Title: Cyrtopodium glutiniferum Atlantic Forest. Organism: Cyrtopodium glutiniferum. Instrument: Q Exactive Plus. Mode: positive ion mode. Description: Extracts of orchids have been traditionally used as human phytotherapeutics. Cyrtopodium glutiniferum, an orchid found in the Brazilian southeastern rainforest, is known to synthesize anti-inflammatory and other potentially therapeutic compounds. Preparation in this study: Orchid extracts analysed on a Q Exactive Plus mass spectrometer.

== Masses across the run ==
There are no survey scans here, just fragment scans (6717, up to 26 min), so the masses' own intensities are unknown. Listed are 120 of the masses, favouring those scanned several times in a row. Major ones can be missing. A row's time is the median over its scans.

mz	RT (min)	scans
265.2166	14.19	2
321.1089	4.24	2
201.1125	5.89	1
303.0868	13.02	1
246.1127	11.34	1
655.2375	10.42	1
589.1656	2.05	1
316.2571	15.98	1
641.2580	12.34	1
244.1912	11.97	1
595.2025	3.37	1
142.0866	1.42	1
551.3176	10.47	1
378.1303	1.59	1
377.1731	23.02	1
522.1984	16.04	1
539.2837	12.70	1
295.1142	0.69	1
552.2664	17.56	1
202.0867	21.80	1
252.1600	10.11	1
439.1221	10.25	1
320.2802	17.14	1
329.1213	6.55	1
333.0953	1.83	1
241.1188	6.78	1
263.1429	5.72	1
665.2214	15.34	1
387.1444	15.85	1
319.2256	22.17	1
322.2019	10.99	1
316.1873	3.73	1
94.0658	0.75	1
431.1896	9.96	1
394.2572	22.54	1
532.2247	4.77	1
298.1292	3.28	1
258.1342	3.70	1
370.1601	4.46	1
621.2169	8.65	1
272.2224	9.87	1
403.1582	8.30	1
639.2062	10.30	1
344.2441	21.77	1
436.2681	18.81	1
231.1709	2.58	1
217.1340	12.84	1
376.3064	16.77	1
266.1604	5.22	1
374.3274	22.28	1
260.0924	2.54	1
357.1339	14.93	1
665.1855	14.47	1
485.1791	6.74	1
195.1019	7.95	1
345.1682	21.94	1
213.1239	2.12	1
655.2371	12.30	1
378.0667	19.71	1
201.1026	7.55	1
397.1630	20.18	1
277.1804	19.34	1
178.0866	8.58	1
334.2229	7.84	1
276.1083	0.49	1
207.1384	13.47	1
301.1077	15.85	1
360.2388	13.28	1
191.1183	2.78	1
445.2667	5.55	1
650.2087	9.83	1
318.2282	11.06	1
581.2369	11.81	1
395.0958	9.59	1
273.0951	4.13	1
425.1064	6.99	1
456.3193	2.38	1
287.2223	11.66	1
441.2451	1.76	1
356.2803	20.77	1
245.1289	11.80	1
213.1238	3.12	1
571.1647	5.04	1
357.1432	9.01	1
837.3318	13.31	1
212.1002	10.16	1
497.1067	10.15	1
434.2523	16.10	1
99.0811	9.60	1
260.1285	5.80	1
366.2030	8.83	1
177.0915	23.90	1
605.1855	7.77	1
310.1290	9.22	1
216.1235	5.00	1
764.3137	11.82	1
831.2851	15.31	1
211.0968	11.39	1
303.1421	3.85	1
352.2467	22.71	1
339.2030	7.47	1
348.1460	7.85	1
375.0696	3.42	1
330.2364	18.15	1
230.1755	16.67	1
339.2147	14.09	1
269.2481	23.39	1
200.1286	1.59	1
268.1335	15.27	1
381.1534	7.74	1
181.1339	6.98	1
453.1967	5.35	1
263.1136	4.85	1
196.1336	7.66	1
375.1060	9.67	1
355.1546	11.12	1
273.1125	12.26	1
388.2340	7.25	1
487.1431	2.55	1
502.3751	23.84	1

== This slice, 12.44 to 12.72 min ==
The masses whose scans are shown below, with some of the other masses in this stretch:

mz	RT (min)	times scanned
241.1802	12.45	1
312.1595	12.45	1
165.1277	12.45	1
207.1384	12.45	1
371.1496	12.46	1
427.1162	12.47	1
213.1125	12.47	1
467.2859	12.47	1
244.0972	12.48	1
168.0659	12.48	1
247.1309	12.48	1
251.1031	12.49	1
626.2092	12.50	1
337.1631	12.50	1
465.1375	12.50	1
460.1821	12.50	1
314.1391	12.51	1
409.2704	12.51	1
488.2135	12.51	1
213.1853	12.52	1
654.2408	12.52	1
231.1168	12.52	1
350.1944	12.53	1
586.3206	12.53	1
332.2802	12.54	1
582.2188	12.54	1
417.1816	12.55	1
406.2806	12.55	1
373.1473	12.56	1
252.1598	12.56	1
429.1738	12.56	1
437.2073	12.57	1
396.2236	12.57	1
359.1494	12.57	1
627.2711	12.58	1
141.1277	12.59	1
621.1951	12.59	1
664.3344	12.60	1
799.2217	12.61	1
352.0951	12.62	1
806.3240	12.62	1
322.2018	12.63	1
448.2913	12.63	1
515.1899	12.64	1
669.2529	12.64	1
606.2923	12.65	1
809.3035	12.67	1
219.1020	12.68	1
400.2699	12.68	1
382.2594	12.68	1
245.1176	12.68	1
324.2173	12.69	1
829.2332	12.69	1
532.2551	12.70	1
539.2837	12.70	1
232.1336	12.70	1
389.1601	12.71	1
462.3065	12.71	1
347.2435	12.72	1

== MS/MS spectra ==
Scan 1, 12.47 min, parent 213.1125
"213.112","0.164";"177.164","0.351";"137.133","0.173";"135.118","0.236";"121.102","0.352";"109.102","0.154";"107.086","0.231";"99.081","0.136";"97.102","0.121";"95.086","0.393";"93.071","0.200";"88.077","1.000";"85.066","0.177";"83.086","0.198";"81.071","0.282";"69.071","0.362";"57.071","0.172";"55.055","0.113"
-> Neutral losses: C5H8O4 to 81.071. Fragments with one fitting formula: 137.133 C10H17+, 135.118 C10H15+, 121.102 C9H13+, 109.102 C8H13+, 107.086 C8H11+, 99.081 C6H11O+, 97.102 C7H13+, 95.086 C7H11+, 93.071 C7H9+, 88.077 C4H10NO+, 85.066 C5H9O+, 83.086 C6H11+, 81.071 C6H9+.

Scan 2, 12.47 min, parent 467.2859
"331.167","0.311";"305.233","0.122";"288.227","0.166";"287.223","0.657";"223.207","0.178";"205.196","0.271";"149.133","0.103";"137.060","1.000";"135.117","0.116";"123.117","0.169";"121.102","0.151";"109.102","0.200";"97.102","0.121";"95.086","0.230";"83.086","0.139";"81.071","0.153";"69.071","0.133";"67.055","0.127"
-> Neutral losses: C6H10O5 to 305.233, C6H12O6 to 287.223. Fragments with one fitting formula: 149.133 C11H17+, 135.117 C10H15+, 123.117 C9H15+, 121.102 C9H13+, 109.102 C8H13+, 97.102 C7H13+, 95.086 C7H11+, 83.086 C6H11+, 81.071 C6H9+, 69.071 C5H9+, 67.055 C5H7+.

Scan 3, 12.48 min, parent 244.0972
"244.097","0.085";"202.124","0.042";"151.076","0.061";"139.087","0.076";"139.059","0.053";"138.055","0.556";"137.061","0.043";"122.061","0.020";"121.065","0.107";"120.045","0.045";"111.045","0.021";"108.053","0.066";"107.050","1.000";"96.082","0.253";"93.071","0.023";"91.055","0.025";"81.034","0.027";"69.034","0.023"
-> Likely formula C14H13NO3 ([M+H]+, ion C14H14NO3+). Estimated probability 0.98.
Chance of each structure for C14H13NO3 [M+H]+: (4-hydroxyphenyl)methyl 4-aminobenzoate, Nc1ccc(C(=O)OCc2ccc(O)cc2)cc1 (0.05); 4-[(2-hydroxyphenyl)methylamino]benzoic acid, O=C(O)c1ccc(NCc2ccccc2O)cc1 (0.04); 4-[(4-hydroxyphenyl)methylamino]benzoic acid, O=C(O)c1ccc(NCc2ccc(O)cc2)cc1 (0.04); something else (0.87)
Assigned peaks: 96.082: C6H10N+; 107.050: C7H7O+; 120.045: C7H6NO+; 121.065: C8H9O+; 137.061: C8H9O2+; 138.055: C7H8NO2+; 151.076: C9H11O2+; 244.097: C14H14NO3+ (precursor)

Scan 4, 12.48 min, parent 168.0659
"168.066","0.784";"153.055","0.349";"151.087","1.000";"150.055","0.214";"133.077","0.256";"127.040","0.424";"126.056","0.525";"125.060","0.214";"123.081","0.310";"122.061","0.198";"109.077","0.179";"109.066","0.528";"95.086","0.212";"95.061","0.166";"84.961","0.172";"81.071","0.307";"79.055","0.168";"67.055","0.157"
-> Ion formula C8H10NO3+; adduct and structure open. Estimated probability 1.00.
Assigned peaks: 67.055: C5H7+; 79.055: C6H7+; 81.071: C6H9+; 109.066: C7H9O+; 122.061: C7H8NO+; 125.060: C7H9O2+; 126.056: C6H8NO2+; 127.040: C6H7O3+; 150.055: C8H8NO2+; 168.066: C8H10NO3+ (precursor)

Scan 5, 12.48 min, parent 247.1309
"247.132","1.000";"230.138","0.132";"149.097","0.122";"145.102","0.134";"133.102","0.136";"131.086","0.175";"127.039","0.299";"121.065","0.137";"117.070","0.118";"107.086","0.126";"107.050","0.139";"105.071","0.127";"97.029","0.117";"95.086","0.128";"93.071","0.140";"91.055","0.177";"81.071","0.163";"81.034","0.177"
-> Fragments with one fitting formula: 149.097 C10H13O+, 133.102 C10H13+, 127.039 C6H7O3+, 121.065 C8H9O+, 107.086 C8H11+, 107.050 C7H7O+, 105.071 C8H9+, 97.029 C5H5O2+, 95.086 C7H11+, 93.071 C7H9+, 91.055 C7H7+, 81.071 C6H9+, 81.034 C5H5O+.

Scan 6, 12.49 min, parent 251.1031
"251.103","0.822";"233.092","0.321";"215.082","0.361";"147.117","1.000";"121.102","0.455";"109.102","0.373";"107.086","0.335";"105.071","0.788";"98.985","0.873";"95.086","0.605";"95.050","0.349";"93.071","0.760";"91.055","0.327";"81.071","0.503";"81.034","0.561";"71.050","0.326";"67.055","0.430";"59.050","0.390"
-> Tentative composition C12H15N2O4+. Estimated probability 0.87.
Assigned peaks: 59.050: C3H7O+; 67.055: C5H7+; 71.050: C4H7O+; 81.034: C5H5O+; 81.071: C6H9+; 91.055: C7H7+; 93.071: C7H9+; 95.050: C6H7O+; 95.086: C7H11+; 105.071: C8H9+; 107.086: C8H11+; 109.102: C8H13+; 121.102: C9H13+; 147.117: C11H15+; 215.082: C12H11N2O2+; 233.092: C12H13N2O3+; 251.103: C12H15N2O4+ (precursor)

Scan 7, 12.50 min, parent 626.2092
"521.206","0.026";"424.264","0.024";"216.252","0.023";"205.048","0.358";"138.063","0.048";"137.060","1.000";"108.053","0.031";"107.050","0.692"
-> Tentative composition C28H36NO15+. Estimated probability 0.86.
Assigned peaks: 107.050: C7H7O+; 137.060: C8H9O2+

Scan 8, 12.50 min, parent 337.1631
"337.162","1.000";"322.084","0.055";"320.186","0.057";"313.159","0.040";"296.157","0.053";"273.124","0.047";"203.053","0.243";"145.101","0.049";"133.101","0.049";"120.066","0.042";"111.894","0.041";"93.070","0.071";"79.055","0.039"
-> Likely formula C16H26O6 ([M+Na]+, ion C16H26NaO6+). A better scan would help confirm this. Estimated probability 0.92.
Assigned peaks: 79.055: C6H7+; 93.070: C7H9+; 133.101: C10H13+; 145.101: C11H13+; 203.053: C6H12NaO6+; 337.162: C16H26NaO6+ (precursor)

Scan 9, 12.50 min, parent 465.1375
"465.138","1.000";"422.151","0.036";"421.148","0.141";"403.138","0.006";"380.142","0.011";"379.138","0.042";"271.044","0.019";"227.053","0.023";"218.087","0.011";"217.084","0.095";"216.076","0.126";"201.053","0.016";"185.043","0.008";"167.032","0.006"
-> Likely formula C20H26O11 ([M+Na]+, ion C20H26NaO11+). Estimated probability 0.94.
Chance of each structure for C20H26O11 [M+Na]+: CC=Cc1cc(OC)c(OC2OC(COC(=O)CC(=O)O)C(O)C(O)C2O)c(OC)c1 (in silico) (0.18); something else (0.82)
Assigned peaks: 167.032: C6H8NaO4+; 185.043: C6H10NaO5+; 201.053: C10H10NaO3+; 216.076: C11H13NaO3+•; 227.053: C8H12NaO6+; 271.044: C9H12NaO8+; 379.138: C17H24NaO8+; 421.148: C19H26NaO9+; 465.138: C20H26NaO11+ (precursor)

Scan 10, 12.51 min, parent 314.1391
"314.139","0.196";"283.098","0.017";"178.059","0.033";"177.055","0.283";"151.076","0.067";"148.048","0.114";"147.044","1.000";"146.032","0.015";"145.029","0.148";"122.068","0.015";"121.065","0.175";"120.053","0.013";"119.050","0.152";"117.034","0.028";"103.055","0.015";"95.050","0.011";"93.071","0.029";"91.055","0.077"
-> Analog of n-feruloyl-3-methoxytyramine (COc1cc(C=CC(O)=NCCc2ccc(O)c(OC)c2)ccc1O); mass difference -30.0106, -CH2O. (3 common, 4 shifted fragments) So [M+H]+ of C18H19NO4. The link is tentative.
Assigned peaks: 95.050: C6H7O+; 117.034: C8H5O+; 119.050: C8H7O+; 121.065: C8H9O+; 145.029: C9H5O2+; 147.044: C9H7O2+; 151.076: C9H11O2+; 177.055: C10H9O3+; 314.139: C18H20NO4+ (precursor)

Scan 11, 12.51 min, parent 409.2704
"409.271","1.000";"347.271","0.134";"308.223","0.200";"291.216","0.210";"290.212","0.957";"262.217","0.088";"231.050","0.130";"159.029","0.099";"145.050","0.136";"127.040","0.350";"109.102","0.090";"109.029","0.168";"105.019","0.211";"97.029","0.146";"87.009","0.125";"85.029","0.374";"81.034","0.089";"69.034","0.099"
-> Likely formula C22H36N2O5 ([M+H]+, ion C22H37N2O5+). Estimated probability 0.91.
Assigned peaks: 69.034: C4H5O+; 81.034: C5H5O+; 85.029: C4H5O2+; 87.009: C3H3O3+; 97.029: C5H5O2+; 105.019: C3H5O4+; 109.029: C6H5O2+; 109.102: C8H13+; 127.040: C6H7O3+; 145.050: C6H9O4+; 159.029: C6H7O5+; 262.217: C17H28NO+; 290.212: C18H28NO2+; 308.223: C18H30NO3+; 347.271: C21H35N2O2+; 409.271: C22H37N2O5+ (precursor)

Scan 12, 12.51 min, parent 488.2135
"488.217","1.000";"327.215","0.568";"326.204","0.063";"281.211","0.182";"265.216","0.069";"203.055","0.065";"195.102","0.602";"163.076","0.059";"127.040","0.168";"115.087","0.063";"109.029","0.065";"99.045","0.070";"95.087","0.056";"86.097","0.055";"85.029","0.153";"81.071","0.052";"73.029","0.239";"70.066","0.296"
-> Fragments with one fitting formula: 127.040 C6H7O3+, 115.087 C5H11N2O+, 109.029 C6H5O2+, 99.045 C5H7O2+, 95.087 C7H11+, 86.097 C5H12N+, 85.029 C4H5O2+, 81.071 C6H9+, 73.029 C3H5O2+, 70.066 C4H8N+.

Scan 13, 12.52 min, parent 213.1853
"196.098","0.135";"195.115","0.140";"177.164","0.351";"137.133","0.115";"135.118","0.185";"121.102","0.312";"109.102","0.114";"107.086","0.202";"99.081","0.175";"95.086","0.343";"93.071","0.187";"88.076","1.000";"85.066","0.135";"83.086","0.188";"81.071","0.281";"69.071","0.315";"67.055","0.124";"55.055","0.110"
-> Neutral losses: 2 H2O to 177.164. Fragments with one fitting formula: 137.133 C10H17+, 109.102 C8H13+, 99.081 C6H11O+, 95.086 C7H11+, 85.066 C5H9O+, 83.086 C6H11+, 81.071 C6H9+, 69.071 C5H9+, 67.055 C5H7+.

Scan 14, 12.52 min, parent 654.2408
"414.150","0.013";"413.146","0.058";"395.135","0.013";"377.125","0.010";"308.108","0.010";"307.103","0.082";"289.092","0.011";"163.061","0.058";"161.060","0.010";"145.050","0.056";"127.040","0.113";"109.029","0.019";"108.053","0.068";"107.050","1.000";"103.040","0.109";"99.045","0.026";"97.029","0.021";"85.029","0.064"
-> Likely formula C30H36O15 ([M+NH4]+, ion C30H40NO15+). Estimated probability 0.96.
Assigned peaks: 85.029: C4H5O2+; 103.040: C4H7O3+; 107.050: C7H7O+; 127.040: C6H7O3+; 145.050: C6H9O4+; 163.061: C6H11O5+; 307.103: C12H19O9+; 413.146: C19H25O10+

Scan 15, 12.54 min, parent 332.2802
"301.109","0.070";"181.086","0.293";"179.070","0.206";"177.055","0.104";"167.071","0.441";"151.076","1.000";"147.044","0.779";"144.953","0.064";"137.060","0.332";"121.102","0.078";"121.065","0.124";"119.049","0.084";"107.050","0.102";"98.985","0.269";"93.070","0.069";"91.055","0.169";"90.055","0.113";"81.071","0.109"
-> Tentative composition C18H38NO4+.

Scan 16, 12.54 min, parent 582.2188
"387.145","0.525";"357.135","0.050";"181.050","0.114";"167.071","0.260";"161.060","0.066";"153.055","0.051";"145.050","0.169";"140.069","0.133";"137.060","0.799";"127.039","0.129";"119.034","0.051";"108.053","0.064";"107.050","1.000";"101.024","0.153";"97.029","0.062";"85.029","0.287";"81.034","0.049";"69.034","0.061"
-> Likely formula C27H32O13 ([M+NH4]+, ion C27H36NO13+). Estimated probability 0.95.
Assigned peaks: 69.034: C4H5O+; 81.034: C5H5O+; 85.029: C4H5O2+; 97.029: C5H5O2+; 101.024: C4H5O3+; 107.050: C7H7O+; 119.034: C4H7O4+; 127.039: C6H7O3+; 137.060: C8H9O2+; 145.050: C6H9O4+; 153.055: C8H9O3+; 161.060: C10H9O2+; 167.071: C9H11O3+; 181.050: C9H9O4+; 357.135: C20H21O6+

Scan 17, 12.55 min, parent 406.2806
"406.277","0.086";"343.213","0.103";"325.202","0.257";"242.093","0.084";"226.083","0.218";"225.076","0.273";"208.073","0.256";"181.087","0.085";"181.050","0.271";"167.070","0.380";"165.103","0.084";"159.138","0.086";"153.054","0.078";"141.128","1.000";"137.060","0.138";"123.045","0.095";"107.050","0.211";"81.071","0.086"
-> Fragments with one fitting formula: 165.103 C9H13N2O+, 141.128 C9H17O+, 123.045 C7H7O2+, 107.050 C7H7O+, 81.071 C6H9+.

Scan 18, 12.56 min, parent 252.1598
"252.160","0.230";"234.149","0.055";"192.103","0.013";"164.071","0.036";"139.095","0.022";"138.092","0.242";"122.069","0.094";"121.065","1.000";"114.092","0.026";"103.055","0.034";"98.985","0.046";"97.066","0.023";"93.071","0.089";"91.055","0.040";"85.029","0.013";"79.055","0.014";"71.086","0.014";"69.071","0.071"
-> Level 3: related to the [M+H]+ ion of 3-hydroxypentanoyl tyramine, CCC(O)CC(=O)NCCc1ccc(O)cc1, with +CH2 (+14.0157 Da). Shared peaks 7, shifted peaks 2. Formula C14H21NO3, [M+H]+. Probably one more CH2 (methylated form or homolog); the site is not known. The formula is firmer than the structure.
Assigned peaks: 69.071: C5H9+; 91.055: C7H7+; 93.071: C7H9+; 97.066: C6H9O+; 103.055: C8H7+; 114.092: C6H12NO+; 121.065: C8H9O+; 138.092: C8H12NO+; 164.071: C9H10NO2+; 234.149: C14H20NO2+; 252.160: C14H22NO3+ (precursor)

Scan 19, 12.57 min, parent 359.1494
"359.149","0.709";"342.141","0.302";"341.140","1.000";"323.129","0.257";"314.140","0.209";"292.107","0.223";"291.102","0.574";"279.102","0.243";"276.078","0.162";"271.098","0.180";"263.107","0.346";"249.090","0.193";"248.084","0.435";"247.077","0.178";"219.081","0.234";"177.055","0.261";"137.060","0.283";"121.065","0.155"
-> Likely formula C20H22O6 ([M+H]+, ion C20H23O6+). Estimated probability 0.95.
Assigned peaks: 121.065: C8H9O+; 137.060: C8H9O2+; 177.055: C10H9O3+; 247.077: C17H11O2+; 263.107: C18H15O2+; 271.098: C16H15O4+; 291.102: C19H15O3+; 323.129: C20H19O4+; 341.140: C20H21O5+; 359.149: C20H23O6+ (precursor)

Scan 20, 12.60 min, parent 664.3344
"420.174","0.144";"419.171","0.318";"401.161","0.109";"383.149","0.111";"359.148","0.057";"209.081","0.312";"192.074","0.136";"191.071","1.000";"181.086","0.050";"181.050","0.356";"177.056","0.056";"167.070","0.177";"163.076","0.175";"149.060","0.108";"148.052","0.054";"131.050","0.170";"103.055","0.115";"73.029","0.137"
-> Fragments with one fitting formula: 103.055 C8H7+, 73.029 C3H5O2+.

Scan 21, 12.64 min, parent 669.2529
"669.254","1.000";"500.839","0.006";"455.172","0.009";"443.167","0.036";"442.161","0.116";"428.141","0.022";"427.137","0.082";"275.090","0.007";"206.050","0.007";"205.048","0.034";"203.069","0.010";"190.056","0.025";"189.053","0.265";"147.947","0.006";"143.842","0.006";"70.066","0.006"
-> Likely formula C33H42O13 ([M+Na]+, ion C33H42NaO13+). Estimated probability 0.97.
Chance of each structure for C33H42O13 [M+Na]+: COc1cc(CC2COC(c3cc(OC)c(OC(CO)C(O)c4cc(OC)c(O)c(OC)c4)c(OC)c3)C2CO)cc(OC)c1O (in silico) (0.13); something else (0.87)
Assigned peaks: 189.053: C9H10NaO3+; 205.048: C9H10NaO4+; 669.254: C33H42NaO13+ (precursor)

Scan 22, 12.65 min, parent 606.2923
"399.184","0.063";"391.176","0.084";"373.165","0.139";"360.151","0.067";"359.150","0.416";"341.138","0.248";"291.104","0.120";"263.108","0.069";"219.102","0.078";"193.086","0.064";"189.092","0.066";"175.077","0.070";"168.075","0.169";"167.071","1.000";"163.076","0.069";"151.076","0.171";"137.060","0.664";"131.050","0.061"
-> Likely formula C31H40O11 ([M+NH4]+, ion C31H44NO11+). Estimated probability 0.99.
Assigned peaks: 131.050: C9H7O+; 137.060: C8H9O2+; 151.076: C9H11O2+; 163.076: C10H11O2+; 167.071: C9H11O3+; 175.077: C11H11O2+; 189.092: C12H13O2+; 193.086: C11H13O3+; 263.108: C18H15O2+; 291.104: C19H15O3+; 359.150: C20H23O6+; 391.176: C21H27O7+

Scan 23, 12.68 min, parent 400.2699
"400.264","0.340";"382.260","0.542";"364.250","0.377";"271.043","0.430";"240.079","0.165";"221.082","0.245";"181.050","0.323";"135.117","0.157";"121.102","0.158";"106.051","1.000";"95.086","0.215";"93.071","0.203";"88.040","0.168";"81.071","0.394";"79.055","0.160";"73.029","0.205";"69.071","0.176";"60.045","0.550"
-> Ion formula C21H38NO6+; adduct and structure open. Estimated probability 1.00.
Assigned peaks: 60.045: C2H6NO+; 69.071: C5H9+; 73.029: C3H5O2+; 79.055: C6H7+; 81.071: C6H9+; 88.040: C3H6NO2+; 93.071: C7H9+; 95.086: C7H11+; 106.051: C3H8NO3+; 121.102: C9H13+; 135.117: C10H15+; 181.050: C9H9O4+; 364.250: C21H34NO4+; 382.260: C21H36NO5+

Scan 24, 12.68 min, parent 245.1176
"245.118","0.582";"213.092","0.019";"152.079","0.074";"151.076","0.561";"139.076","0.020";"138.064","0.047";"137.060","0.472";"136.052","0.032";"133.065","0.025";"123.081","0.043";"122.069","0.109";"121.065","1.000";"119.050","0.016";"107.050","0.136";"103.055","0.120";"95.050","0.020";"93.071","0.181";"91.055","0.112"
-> Ion formula C15H17O3+; adduct and structure open. Estimated probability 1.00.
Assigned peaks: 91.055: C7H7+; 93.071: C7H9+; 103.055: C8H7+; 107.050: C7H7O+; 121.065: C8H9O+; 123.081: C8H11O+; 137.060: C8H9O2+; 151.076: C9H11O2+; 245.118: C15H17O3+ (precursor)

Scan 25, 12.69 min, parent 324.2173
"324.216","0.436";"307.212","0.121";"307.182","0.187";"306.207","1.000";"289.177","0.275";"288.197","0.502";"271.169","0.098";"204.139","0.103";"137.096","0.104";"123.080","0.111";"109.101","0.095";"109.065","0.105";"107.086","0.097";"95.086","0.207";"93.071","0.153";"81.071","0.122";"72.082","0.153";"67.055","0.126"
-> Ion formula C18H30NO4+; adduct and structure open. Estimated probability 0.98.
Assigned peaks: 67.055: C5H7+; 72.082: C4H10N+; 81.071: C6H9+; 93.071: C7H9+; 95.086: C7H11+; 107.086: C8H11+; 109.065: C7H9O+; 109.101: C8H13+; 123.080: C8H11O+; 204.139: C13H18NO+; 288.197: C18H26NO2+; 306.207: C18H28NO3+; 324.216: C18H30NO4+ (precursor)

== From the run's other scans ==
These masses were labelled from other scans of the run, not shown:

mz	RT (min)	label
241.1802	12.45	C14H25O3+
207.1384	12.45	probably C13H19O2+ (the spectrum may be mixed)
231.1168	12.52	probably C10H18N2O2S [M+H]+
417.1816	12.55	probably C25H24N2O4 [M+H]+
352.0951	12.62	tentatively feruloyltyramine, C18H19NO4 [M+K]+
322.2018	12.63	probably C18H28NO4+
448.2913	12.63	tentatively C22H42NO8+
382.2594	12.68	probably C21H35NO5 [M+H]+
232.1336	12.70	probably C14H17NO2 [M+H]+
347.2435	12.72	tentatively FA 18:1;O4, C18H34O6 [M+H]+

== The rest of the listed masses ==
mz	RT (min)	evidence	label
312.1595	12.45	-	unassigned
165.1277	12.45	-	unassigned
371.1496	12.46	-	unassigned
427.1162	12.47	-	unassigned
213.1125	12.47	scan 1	unassigned
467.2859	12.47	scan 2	unassigned
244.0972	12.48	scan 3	probably C14H13NO3 [M+H]+
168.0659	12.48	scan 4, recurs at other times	C8H10NO3+ (perhaps background, or a peak's tail)
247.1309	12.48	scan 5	unassigned
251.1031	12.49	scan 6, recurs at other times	tentatively C12H15N2O4+ (perhaps background, or a peak's tail)
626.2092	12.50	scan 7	tentatively C28H36NO15+
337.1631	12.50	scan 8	probably C16H26O6 [M+Na]+
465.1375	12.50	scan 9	probably C20H26O11 [M+Na]+
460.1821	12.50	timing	probably [M+NH4]+ of the molecule that gives 465.1375 (C20H26O11)
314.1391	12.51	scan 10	probably C18H19NO4 [M+H]+
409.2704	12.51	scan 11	probably C22H36N2O5 [M+H]+
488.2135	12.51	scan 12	unassigned
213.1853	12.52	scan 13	unassigned
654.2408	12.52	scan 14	probably C30H36O15 [M+NH4]+
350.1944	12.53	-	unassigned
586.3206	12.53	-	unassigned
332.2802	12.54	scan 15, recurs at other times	tentatively C18H38NO4+ (perhaps background, or a peak's tail)
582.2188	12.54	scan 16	probably C27H32O13 [M+NH4]+
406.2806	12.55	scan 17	unassigned
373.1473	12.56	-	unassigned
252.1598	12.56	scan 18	probably C14H21NO3 [M+H]+
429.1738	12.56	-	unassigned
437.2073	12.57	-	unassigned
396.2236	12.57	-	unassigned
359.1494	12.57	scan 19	probably C20H22O6 [M+H]+
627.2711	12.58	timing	probably [2M+H]+ of the molecule that gives 352.0951 (tentatively feruloyltyramine)
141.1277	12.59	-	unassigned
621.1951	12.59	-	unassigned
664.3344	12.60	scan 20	unassigned
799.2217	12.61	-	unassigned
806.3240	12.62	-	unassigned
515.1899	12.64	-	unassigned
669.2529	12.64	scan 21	probably C33H42O13 [M+Na]+
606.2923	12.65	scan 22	probably C31H40O11 [M+NH4]+
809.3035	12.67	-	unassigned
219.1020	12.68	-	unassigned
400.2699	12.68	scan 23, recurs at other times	C21H38NO6+ (perhaps background, or a peak's tail)
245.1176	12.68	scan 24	C15H17O3+
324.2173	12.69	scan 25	C18H30NO4+
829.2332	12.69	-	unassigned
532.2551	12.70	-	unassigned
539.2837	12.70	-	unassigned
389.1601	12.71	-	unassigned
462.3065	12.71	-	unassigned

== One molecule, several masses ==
- At 12.50 min, 2 masses probably come from one molecule, C20H26O11: 465.1375 [M+Na]+ and 460.1821 [M+NH4]+.
- At 12.62 min, 2 masses probably come from one molecule, tentatively feruloyltyramine (C18H19NO4): 352.0951 [M+K]+ and 627.2711 [2M+H]+.